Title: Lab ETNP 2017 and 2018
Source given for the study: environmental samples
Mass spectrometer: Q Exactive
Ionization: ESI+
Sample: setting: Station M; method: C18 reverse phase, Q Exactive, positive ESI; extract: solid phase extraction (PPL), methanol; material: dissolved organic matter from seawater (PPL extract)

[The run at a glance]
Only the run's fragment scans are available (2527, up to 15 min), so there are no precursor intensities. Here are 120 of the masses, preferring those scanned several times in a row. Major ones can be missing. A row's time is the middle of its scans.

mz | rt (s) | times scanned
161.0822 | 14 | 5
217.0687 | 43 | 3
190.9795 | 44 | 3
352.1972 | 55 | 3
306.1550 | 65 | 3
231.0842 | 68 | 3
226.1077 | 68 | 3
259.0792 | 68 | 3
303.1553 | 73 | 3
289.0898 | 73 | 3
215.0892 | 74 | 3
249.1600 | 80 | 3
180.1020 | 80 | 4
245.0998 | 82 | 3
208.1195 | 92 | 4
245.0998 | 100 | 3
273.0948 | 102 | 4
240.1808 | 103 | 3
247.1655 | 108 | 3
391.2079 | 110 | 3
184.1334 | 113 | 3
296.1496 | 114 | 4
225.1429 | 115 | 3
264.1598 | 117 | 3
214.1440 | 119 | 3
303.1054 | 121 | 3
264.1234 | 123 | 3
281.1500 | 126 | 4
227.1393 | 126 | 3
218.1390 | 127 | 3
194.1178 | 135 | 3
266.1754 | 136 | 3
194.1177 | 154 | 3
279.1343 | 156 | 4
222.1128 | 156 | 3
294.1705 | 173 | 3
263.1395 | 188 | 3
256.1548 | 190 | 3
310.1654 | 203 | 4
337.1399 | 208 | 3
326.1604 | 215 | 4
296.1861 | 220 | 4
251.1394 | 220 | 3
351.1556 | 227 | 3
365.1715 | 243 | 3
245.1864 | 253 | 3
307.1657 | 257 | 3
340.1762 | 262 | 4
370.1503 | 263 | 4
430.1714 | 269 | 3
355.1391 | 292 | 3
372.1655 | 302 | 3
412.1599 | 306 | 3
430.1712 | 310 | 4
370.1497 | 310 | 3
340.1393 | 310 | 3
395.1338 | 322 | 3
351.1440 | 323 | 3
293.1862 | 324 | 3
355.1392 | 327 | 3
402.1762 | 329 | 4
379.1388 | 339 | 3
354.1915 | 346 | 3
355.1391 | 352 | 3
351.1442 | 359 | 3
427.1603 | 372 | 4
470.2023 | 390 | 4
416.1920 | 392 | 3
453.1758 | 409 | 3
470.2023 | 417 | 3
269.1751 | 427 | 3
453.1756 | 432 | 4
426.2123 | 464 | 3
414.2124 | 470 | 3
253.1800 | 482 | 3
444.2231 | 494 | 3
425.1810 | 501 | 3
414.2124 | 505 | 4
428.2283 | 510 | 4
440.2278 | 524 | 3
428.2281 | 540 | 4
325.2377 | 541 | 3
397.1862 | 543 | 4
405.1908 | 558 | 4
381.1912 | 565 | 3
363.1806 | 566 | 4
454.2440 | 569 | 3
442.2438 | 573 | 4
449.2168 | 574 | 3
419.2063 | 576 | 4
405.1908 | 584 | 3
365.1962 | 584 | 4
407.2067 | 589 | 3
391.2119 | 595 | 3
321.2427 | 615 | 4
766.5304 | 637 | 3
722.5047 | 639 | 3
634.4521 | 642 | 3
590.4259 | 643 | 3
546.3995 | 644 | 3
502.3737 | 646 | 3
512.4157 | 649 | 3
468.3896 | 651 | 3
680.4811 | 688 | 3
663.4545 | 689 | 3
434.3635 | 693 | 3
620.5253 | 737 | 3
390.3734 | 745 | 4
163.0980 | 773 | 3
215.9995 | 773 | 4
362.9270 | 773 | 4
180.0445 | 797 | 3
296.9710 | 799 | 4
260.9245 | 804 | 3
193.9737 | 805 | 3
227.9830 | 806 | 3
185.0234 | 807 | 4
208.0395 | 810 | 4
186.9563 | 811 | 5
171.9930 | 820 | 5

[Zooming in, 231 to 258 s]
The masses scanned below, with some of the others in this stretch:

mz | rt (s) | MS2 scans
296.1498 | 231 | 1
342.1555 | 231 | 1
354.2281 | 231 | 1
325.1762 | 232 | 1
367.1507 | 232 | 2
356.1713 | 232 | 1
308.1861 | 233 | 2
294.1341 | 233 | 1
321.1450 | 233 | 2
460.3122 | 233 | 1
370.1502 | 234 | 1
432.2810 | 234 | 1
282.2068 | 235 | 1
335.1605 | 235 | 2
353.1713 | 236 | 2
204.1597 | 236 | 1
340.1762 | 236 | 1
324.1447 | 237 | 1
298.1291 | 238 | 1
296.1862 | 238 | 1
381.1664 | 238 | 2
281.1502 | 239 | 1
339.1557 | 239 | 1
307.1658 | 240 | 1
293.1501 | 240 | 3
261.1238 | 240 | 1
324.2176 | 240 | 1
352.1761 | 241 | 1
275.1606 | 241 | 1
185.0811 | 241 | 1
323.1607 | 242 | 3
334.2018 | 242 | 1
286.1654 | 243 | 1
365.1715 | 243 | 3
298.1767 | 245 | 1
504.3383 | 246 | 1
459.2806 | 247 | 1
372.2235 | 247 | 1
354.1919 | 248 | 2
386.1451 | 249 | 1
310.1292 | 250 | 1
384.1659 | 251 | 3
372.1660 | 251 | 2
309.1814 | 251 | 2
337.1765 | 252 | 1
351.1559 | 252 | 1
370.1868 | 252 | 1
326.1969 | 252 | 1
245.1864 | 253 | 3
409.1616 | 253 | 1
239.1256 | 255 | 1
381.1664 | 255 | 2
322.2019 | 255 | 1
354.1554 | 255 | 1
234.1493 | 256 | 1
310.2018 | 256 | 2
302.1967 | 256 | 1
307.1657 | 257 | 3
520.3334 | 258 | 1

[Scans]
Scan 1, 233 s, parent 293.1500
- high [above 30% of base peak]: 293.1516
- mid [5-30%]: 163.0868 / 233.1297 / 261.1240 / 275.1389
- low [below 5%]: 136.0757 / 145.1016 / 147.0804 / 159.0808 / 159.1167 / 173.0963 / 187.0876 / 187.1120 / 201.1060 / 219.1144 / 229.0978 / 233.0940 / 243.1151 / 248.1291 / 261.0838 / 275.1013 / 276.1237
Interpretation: Ion formula C15H21N2O4+; adduct and structure open.
Assigned peaks:
  136.0757 C8H10NO+
  145.1016 C11H13+
  147.0804 C10H11O+
  159.0808 C11H11O+
  159.1167 C12H15+
  163.0868 C9H11N2O+
  173.0963 C12H13O+
  187.0876 C11H11N2O+
  187.1120 C13H15O+
  229.0978 C13H13N2O2+
  233.1297 C13H17N2O2+
  248.1291 C14H18NO3+
  261.1240 C14H17N2O3+
  275.1389 C15H19N2O3+
  276.1237 C15H18NO4+
  293.1516 precursor

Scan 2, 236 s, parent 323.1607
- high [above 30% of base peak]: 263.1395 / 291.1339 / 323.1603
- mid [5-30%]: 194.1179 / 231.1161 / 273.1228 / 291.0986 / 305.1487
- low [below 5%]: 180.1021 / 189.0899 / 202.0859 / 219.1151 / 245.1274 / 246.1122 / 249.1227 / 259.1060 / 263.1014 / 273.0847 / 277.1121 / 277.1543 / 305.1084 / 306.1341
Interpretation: Ion formula C16H23N2O5+; adduct and structure open.
Assigned peaks:
  180.1021 C10H14NO2+
  194.1179 C11H16NO2+
  202.0859 C12H12NO2+
  246.1122 C14H16NO3+
  249.1227 C13H17N2O3+
  263.1395 C14H19N2O3+
  273.1228 C15H17N2O3+
  291.1339 C15H19N2O4+
  306.1341 C16H20NO5+
  323.1603 precursor

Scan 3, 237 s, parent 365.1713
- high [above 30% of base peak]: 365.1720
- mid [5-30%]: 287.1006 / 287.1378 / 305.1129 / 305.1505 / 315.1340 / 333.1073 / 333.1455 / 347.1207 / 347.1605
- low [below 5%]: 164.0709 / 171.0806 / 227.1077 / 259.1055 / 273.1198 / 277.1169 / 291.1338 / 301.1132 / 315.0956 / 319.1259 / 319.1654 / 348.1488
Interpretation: Ion formula C18H25N2O6+; adduct and structure open.
Assigned peaks:
  164.0709 C9H10NO2+
  171.0806 C12H11O+
  227.1077 C15H15O2+
  259.1055 C11H17NO6+•
  291.1338 C15H19N2O4+
  305.1129 C15H17N2O5+
  305.1505 C16H21N2O4+
  315.1340 C17H19N2O4+
  319.1654 C17H23N2O4+
  333.1455 C17H21N2O5+
  347.1605 C18H23N2O5+
  365.1720 precursor

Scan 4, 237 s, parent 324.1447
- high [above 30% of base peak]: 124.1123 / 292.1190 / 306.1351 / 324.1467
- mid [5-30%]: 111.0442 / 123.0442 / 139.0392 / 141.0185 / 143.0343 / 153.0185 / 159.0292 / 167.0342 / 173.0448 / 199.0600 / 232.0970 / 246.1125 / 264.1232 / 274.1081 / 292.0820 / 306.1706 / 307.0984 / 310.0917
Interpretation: Ion formula C16H22NO6+; adduct and structure open.
Assigned peaks:
  111.0442 C6H7O2+
  123.0442 C7H7O2+
  124.1123 C8H14N+
  139.0392 C7H7O3+
  141.0185 C6H5O4+
  143.0343 C6H7O4+
  153.0185 C7H5O4+
  159.0292 C6H7O5+
  167.0342 C8H7O4+
  173.0448 C7H9O5+
  199.0600 C9H11O5+
  232.0970 C13H14NO3+
  246.1125 C14H16NO3+
  264.1232 C14H18NO4+
  274.1081 C15H16NO4+
  292.1190 C15H18NO5+
  324.1467 precursor

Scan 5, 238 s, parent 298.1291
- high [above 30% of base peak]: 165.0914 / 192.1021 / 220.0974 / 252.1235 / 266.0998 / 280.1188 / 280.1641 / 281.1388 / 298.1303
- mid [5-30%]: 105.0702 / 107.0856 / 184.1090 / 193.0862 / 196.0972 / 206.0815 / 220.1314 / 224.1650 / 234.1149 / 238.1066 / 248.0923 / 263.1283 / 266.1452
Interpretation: Ion C14H20NO6+, likely [M+H]+ of C14H19NO6; structure open.
Assigned peaks:
  105.0702 C8H9+
  107.0856 C8H11+
  165.0914 C10H13O2+
  192.1021 C11H14NO2+
  193.0862 C11H13O3+
  196.0972 C10H14NO3+
  206.0815 C11H12NO3+
  220.0974 C12H14NO3+
  248.0923 C13H14NO4+
  252.1235 C13H18NO4+
  280.1188 C14H18NO5+
  298.1303 precursor

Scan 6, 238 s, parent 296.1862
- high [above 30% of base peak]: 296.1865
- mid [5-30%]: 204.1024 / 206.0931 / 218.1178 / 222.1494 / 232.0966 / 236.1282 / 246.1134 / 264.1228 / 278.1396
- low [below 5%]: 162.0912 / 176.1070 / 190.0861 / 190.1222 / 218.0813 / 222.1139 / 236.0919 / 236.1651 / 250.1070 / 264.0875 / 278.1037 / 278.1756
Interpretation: Best ion formula, uncertain: C16H26NO4+. This ion alone may not settle the call.

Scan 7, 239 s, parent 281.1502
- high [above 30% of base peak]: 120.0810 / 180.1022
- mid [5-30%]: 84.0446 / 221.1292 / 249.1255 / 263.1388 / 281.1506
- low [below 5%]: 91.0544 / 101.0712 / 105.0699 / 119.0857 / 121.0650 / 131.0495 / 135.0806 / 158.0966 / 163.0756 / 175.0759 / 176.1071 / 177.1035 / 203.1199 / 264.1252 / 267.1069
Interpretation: Ion C14H21N2O4+, likely [M+H]+ of C14H20N2O4; structure open. Class: Carboxylic acids and derivatives.
Structure candidates for C14H20N2O4 [M+H]+, most likely first:
  COC(=O)C(Cc1ccccc1)NC(=O)C(N)C(C)O (in silico): 0.17
  not listed: 0.83
Assigned peaks:
  84.0446 C4H6NO+
  120.0810 C8H10N+
  163.0756 C10H11O2+
  180.1022 C10H14NO2+
  221.1292 C12H17N2O2+
  263.1388 C14H19N2O3+
  281.1506 precursor

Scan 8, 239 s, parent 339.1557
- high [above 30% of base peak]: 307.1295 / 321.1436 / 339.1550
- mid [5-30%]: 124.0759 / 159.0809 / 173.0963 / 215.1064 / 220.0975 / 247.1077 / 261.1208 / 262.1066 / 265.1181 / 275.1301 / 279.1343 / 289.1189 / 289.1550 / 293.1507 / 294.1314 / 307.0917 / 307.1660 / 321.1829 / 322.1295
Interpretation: Best ion formula, uncertain: C16H23N2O6+.
Assigned peaks:
  124.0759 C7H10NO+
  159.0809 C11H11O+
  173.0963 C12H13O+
  215.1064 C14H15O2+
  220.0975 C12H14NO3+
  247.1077 C13H15N2O3+
  265.1181 C13H17N2O4+
  279.1343 C14H19N2O4+
  289.1189 C15H17N2O4+
  293.1507 C15H21N2O4+
  307.1295 C15H19N2O5+
  322.1295 C16H20NO6+
  339.1550 precursor

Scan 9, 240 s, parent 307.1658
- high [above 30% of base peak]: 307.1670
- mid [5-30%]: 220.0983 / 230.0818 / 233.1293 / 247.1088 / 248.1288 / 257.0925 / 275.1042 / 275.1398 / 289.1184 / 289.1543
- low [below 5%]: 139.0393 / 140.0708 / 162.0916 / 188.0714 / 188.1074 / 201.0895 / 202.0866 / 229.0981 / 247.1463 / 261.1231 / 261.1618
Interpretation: Ion formula C16H23N2O4+; adduct and structure open.
Assigned peaks:
  139.0393 C7H7O3+
  140.0708 C7H10NO2+
  162.0916 C10H12NO+
  188.0714 C11H10NO2+
  188.1074 C12H14NO+
  202.0866 C12H12NO2+
  229.0981 C13H13N2O2+
  230.0818 C13H12NO3+
  233.1293 C13H17N2O2+
  247.1088 C13H15N2O3+
  248.1288 C14H18NO3+
  261.1231 C14H17N2O3+
  275.1398 C15H19N2O3+
  289.1543 C16H21N2O3+
  307.1670 precursor

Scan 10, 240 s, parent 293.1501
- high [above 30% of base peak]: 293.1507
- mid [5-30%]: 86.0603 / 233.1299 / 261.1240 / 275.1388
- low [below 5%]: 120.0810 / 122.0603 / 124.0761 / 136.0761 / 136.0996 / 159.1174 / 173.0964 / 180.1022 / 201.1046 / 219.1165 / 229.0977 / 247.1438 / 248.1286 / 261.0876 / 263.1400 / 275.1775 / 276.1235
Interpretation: Ion formula C15H21N2O4+; adduct and structure open. This scan alone may not settle the call.
Structure candidates for C15H20N2O4 [M+H]+, most likely first:
  Bripiodionen, CC(C)C1OC(=C2C(=O)C(CC(N)=O)N=C2O)C=CC1C: 0.13
  Epiderstatin, CC1CC(C)C(O)=NC1=CC(=O)CC1CC(=O)N=C(O)C1: 0.10
  CC1CC(C)C(O)=C(C(=N)CC2CC(=O)NC(=O)C2)C1=O: 0.03
  not listed: 0.74
Assigned peaks:
  86.0603 C4H8NO+
  120.0810 C8H10N+
  122.0603 C7H8NO+
  124.0761 C7H10NO+
  136.0761 C8H10NO+
  159.1174 C12H15+
  173.0964 C12H13O+
  180.1022 C10H14NO2+
  229.0977 C13H13N2O2+
  247.1438 C14H19N2O2+
  248.1286 C14H18NO3+
  261.1240 C14H17N2O3+
  263.1400 C14H19N2O3+
  275.1388 C15H19N2O3+
  276.1235 C15H18NO4+
  293.1507 precursor

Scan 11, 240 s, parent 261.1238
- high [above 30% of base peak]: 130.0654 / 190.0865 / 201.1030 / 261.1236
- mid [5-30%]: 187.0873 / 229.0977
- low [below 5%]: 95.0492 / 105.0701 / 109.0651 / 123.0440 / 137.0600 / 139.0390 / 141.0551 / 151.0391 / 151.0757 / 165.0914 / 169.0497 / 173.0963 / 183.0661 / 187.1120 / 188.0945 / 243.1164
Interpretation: Ion formula C14H17N2O3+; adduct and structure open.
Assigned peaks:
  130.0654 C9H8N+
  187.0873 C11H11N2O+
  190.0865 C11H12NO2+
  201.1030 C12H13N2O+
  229.0977 C13H13N2O2+
  261.1236 precursor

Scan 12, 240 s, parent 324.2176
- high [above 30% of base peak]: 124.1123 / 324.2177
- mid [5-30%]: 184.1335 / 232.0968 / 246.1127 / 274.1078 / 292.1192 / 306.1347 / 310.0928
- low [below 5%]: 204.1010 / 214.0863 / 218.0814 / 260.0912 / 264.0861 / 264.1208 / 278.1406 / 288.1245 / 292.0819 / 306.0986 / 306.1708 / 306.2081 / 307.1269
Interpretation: Ion C18H30NO4+, likely [M+H]+ of C18H29NO4; structure open.
Assigned peaks:
  124.1123 C8H14N+
  184.1335 C10H18NO2+
  324.2177 precursor

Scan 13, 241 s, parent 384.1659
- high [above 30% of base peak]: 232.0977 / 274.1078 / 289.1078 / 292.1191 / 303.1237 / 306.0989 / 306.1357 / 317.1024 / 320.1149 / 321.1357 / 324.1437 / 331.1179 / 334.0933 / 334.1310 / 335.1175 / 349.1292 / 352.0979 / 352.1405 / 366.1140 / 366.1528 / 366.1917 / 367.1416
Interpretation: Precursor loses CH4O to 352.1405, H2O + NH3 to 349.1292, C2H4O2 to 324.1437. No confident formula. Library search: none.

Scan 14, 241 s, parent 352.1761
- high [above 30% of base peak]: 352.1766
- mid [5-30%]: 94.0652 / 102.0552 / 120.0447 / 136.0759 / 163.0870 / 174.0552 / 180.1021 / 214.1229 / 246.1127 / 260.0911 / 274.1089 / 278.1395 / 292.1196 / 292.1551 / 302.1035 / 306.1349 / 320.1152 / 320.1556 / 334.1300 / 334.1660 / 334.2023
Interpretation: Precursor loses H2O to 334.1660, C2H6O to 306.1349, C2H4O2 to 292.1551. Ranked ion formulas (unconfirmed): C18H26NO6+, score 0.76. Top candidate: [M+H]+ of C18H25NO6. Under C18H26NO6+: fragments: 334.1660 C18H24NO5+, 306.1349 C16H20NO5+, 292.1551 C16H22NO4+, 278.1395 C15H20NO4+, 246.1127 C14H16NO3+, 214.1229 C14H16NO+, 180.1021 C10H14NO2+, 174.0552 C10H8NO2+, 136.0759 C8H10NO+, 120.0447 C7H6NO+, 102.0552 C4H8NO2+, 94.0652 C6H8N+. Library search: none.

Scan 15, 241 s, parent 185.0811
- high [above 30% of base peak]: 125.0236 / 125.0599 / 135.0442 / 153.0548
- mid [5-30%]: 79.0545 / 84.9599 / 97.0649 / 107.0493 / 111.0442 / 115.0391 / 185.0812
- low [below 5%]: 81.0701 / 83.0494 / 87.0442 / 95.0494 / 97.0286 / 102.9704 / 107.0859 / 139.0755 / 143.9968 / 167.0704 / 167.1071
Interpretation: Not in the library, but it fragments like a known compound (COCC(=O)c1c(O)cc(O)cc1O) offset by -13.9793 = +H2 -O. So [M+H]+ of C9H12O4. Most simply a carbonyl reduced to CH2, position undetermined. The link is tentative.
Assigned peaks:
  79.0545 C6H7+
  83.0494 C5H7O+
  97.0649 C6H9O+
  107.0493 C7H7O+
  111.0442 C6H7O2+
  125.0599 C7H9O2+
  135.0442 C8H7O2+
  139.0755 C8H11O2+
  153.0548 C8H9O3+
  167.0704 C9H11O3+
  185.0812 precursor

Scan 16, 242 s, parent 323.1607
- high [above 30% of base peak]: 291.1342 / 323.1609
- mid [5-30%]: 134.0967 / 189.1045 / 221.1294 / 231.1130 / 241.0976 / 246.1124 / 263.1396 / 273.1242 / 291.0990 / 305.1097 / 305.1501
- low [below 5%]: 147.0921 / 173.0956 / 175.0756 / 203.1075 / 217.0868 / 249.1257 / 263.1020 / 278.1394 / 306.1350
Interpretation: Ion formula C16H23N2O5+; adduct and structure open.
Assigned peaks:
  134.0967 C9H12N+
  147.0921 C9H11N2+
  173.0956 C12H13O+
  175.0756 C11H11O2+
  203.1075 C13H15O2+
  217.0868 C13H13O3+
  221.1294 C12H17N2O2+
  231.1130 C13H15N2O2+
  241.0976 C14H13N2O2+
  246.1124 C14H16NO3+
  263.1020 C13H15N2O4+
  263.1396 C14H19N2O3+
  273.1242 C15H17N2O3+
  278.1394 C15H20NO4+
  291.1342 C15H19N2O4+
  305.1501 C16H21N2O4+
  323.1609 precursor

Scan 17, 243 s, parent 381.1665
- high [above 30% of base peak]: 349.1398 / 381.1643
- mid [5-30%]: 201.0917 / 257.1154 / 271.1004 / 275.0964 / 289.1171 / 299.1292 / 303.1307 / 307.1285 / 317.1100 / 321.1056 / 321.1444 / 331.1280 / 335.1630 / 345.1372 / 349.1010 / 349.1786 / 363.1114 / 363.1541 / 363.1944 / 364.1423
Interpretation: Ion formula C18H25N2O7+; adduct and structure open. This scan alone may not settle the call.

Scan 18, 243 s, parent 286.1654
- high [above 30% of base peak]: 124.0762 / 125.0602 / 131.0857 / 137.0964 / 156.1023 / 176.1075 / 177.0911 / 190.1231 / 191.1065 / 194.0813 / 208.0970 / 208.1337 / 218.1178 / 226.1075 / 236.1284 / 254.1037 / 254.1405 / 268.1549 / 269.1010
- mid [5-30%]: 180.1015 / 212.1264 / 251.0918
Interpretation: Precursor loses H2O to 268.1549. By mass alone: 156.1023 C8H14NO2+, 137.0964 C9H13O+, 125.0602 C7H9O2+, 124.0762 C7H10NO+. No confident formula. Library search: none.

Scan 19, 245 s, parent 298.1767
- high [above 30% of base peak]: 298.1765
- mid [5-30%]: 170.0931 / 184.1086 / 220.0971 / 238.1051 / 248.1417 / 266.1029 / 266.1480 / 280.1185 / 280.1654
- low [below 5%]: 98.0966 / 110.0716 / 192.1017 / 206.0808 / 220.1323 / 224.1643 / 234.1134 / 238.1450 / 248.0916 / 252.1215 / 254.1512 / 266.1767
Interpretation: Best ion formula, uncertain: C14H24N3O4+.
Assigned peaks:
  98.0966 C6H12N+
  110.0716 C5H8N3+
  170.0931 C7H12N3O2+
  184.1086 C8H14N3O2+
  192.1017 C11H14NO2+
  206.0808 C11H12NO3+
  220.0971 C12H14NO3+
  224.1643 C13H22NO2+
  234.1134 C13H16NO3+
  238.1450 C13H20NO3+
  280.1654 C14H22N3O3+
  298.1765 precursor

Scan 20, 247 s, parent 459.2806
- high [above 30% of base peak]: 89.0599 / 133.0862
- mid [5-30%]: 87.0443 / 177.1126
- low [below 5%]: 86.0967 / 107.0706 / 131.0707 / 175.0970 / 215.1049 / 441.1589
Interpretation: Ion formula C20H43O11+; adduct and structure open. Class: Organooxygen compounds.
Assigned peaks:
  87.0443 C4H7O2+
  89.0599 C4H9O2+
  133.0862 C6H13O3+
  177.1126 C8H17O4+

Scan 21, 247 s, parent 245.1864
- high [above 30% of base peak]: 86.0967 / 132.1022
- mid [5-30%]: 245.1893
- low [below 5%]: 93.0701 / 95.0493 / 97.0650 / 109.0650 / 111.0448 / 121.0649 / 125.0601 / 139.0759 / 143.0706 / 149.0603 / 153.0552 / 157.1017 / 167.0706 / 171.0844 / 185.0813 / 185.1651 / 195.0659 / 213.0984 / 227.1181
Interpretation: Ion C12H25N2O3+, likely [M+H]+ of C12H24N2O3; structure open.
Assigned peaks:
  86.0967 C5H12N+
  132.1022 C6H14NO2+

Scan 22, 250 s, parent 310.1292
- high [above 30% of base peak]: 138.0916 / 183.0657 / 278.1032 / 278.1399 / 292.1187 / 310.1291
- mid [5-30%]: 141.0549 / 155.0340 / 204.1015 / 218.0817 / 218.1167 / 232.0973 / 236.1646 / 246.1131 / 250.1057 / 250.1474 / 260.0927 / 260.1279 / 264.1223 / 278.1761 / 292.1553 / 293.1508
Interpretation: Ion formula C15H20NO6+; adduct and structure open.
Assigned peaks:
  138.0916 C8H12NO+
  141.0549 C7H9O3+
  155.0340 C7H7O4+
  183.0657 C9H11O4+
  204.1015 C12H14NO2+
  218.0817 C12H12NO3+
  232.0973 C13H14NO3+
  246.1131 C14H16NO3+
  260.0927 C14H14NO4+
  278.1032 C14H16NO5+
  292.1187 C15H18NO5+
  310.1291 precursor

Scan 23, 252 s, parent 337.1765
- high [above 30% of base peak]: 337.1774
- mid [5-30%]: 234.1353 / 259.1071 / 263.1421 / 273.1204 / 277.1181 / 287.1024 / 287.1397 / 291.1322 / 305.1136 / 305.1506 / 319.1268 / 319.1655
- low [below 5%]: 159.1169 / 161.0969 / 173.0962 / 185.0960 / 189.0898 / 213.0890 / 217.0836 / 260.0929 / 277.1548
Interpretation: Best ion formula, uncertain: C20H26NaO3+. This ion alone may not settle the call.

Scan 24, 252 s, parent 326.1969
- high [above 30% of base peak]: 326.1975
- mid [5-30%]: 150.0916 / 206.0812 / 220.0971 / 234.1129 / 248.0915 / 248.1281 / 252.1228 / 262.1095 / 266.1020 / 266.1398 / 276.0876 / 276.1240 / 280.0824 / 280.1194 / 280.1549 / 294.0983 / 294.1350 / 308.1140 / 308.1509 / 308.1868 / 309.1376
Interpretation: Precursor loses H2O to 308.1868, C2H6O to 280.1549. By mass alone: 150.0916 C9H12NO+. No confident formula. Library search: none.

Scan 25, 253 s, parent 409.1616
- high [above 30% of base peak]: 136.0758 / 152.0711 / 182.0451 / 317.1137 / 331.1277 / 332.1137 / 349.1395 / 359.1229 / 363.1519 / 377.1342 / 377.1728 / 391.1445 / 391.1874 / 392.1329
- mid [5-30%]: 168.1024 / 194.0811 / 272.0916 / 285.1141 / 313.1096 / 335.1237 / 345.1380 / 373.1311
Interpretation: Precursor loses C2H4O2 to 349.1395. By mass alone: 168.1024 C9H14NO2+, 152.0711 C8H10NO2+, 136.0758 C8H10NO+. Often a marker: 136.0758 (tyrosine immonium); isomers are possible. No confident formula. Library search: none.

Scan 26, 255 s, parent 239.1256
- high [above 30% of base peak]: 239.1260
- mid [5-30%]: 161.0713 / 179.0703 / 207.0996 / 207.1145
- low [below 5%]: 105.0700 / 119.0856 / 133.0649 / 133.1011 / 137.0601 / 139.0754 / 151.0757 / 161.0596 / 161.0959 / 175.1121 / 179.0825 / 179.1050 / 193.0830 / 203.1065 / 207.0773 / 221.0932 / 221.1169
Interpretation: Ion C11H20NaO4+, likely [M+Na]+ of C11H20O4; structure open.
Assigned peaks:
  105.0700 C8H9+
  119.0856 C9H11+
  133.0649 C9H9O+
  133.1011 C10H13+
  137.0601 C8H9O2+
  139.0754 C8H11O2+
  151.0757 C9H11O2+
  161.0959 C11H13O+
  179.1050 C9H16NaO2+
  193.0830 C9H14NaO3+
  207.0996 C10H16NaO3+
  239.1260 precursor

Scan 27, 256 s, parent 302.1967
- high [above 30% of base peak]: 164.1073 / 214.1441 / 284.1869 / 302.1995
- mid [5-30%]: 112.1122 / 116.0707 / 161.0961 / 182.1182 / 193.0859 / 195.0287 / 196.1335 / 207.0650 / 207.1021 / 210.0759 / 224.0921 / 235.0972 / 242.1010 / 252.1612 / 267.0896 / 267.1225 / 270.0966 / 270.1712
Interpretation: Precursor loses H2O to 284.1869, CH4O to 270.1712. Ranked ion formulas (unconfirmed): C15H28NO5+, score 0.91. Top candidate: [M+H]+ of C15H27NO5. Under C15H28NO5+: assigned ions: 284.1869 C15H26NO4+, 270.1712 C14H24NO4+, 214.1441 C11H20NO3+, 207.1021 C12H15O3+, 196.1335 C11H18NO2+, 182.1182 C10H16NO2+, 164.1073 C10H14NO+, 161.0961 C11H13O+, 116.0707 C5H10NO2+, 112.1122 C7H14N+. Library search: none.

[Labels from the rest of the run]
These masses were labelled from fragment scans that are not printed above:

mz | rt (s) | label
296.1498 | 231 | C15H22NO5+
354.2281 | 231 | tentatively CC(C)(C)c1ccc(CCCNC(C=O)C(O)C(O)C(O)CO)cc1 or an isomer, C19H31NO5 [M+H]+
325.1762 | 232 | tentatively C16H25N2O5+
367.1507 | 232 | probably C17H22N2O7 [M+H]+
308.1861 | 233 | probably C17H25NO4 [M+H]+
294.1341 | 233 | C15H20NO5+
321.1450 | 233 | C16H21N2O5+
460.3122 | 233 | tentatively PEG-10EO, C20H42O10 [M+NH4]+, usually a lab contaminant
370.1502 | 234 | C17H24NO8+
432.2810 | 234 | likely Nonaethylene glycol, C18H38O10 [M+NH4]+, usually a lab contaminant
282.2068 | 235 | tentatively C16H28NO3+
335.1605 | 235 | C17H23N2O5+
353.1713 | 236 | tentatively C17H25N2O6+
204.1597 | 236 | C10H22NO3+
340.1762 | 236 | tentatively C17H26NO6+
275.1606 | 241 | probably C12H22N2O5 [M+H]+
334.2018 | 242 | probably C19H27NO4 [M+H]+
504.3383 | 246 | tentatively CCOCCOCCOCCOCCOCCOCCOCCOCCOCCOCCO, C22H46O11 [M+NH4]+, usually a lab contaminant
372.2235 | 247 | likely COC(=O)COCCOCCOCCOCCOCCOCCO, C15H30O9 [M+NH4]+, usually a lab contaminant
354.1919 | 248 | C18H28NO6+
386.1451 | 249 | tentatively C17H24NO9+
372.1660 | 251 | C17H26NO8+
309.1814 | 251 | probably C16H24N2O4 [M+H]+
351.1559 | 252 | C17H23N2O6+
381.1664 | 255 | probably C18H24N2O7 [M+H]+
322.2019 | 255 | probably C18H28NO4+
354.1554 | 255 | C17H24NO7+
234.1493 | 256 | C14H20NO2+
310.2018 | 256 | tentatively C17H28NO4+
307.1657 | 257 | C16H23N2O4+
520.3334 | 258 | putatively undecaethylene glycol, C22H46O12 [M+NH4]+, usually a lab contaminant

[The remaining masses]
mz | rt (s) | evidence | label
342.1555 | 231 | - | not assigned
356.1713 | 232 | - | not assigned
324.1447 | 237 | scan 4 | C16H22NO6+
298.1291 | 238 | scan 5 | probably C14H19NO6 [M+H]+
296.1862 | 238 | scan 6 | tentatively C16H26NO4+
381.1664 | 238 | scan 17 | probably C18H25N2O7+
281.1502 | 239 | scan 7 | probably C14H20N2O4 [M+H]+
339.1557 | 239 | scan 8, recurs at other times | tentatively C16H23N2O6+ (perhaps background, or a peak's tail)
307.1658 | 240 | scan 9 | C16H23N2O4+
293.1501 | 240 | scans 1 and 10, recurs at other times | C15H21N2O4+ (perhaps background, or a peak's tail)
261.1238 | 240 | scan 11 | C14H17N2O3+
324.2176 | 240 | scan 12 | probably C18H29NO4 [M+H]+
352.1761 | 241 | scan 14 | not assigned
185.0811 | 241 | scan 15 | probably C9H12O4 [M+H]+
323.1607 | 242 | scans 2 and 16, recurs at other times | C16H23N2O5+ (perhaps background, or a peak's tail)
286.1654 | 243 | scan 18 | not assigned
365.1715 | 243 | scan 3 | C18H25N2O6+
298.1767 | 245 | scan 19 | tentatively C14H24N3O4+
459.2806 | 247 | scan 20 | C20H43O11+, in a PEG-type series, so probably a contaminant
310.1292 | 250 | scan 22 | C15H20NO6+
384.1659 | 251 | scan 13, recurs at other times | not assigned (perhaps background, or a peak's tail)
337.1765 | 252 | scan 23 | tentatively C20H26NaO3+
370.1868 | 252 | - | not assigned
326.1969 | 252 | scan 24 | not assigned
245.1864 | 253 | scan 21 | probably C12H24N2O3 [M+H]+
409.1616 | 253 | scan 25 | not assigned
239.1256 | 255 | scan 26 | probably C11H20O4 [M+Na]+
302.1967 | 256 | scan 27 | not assigned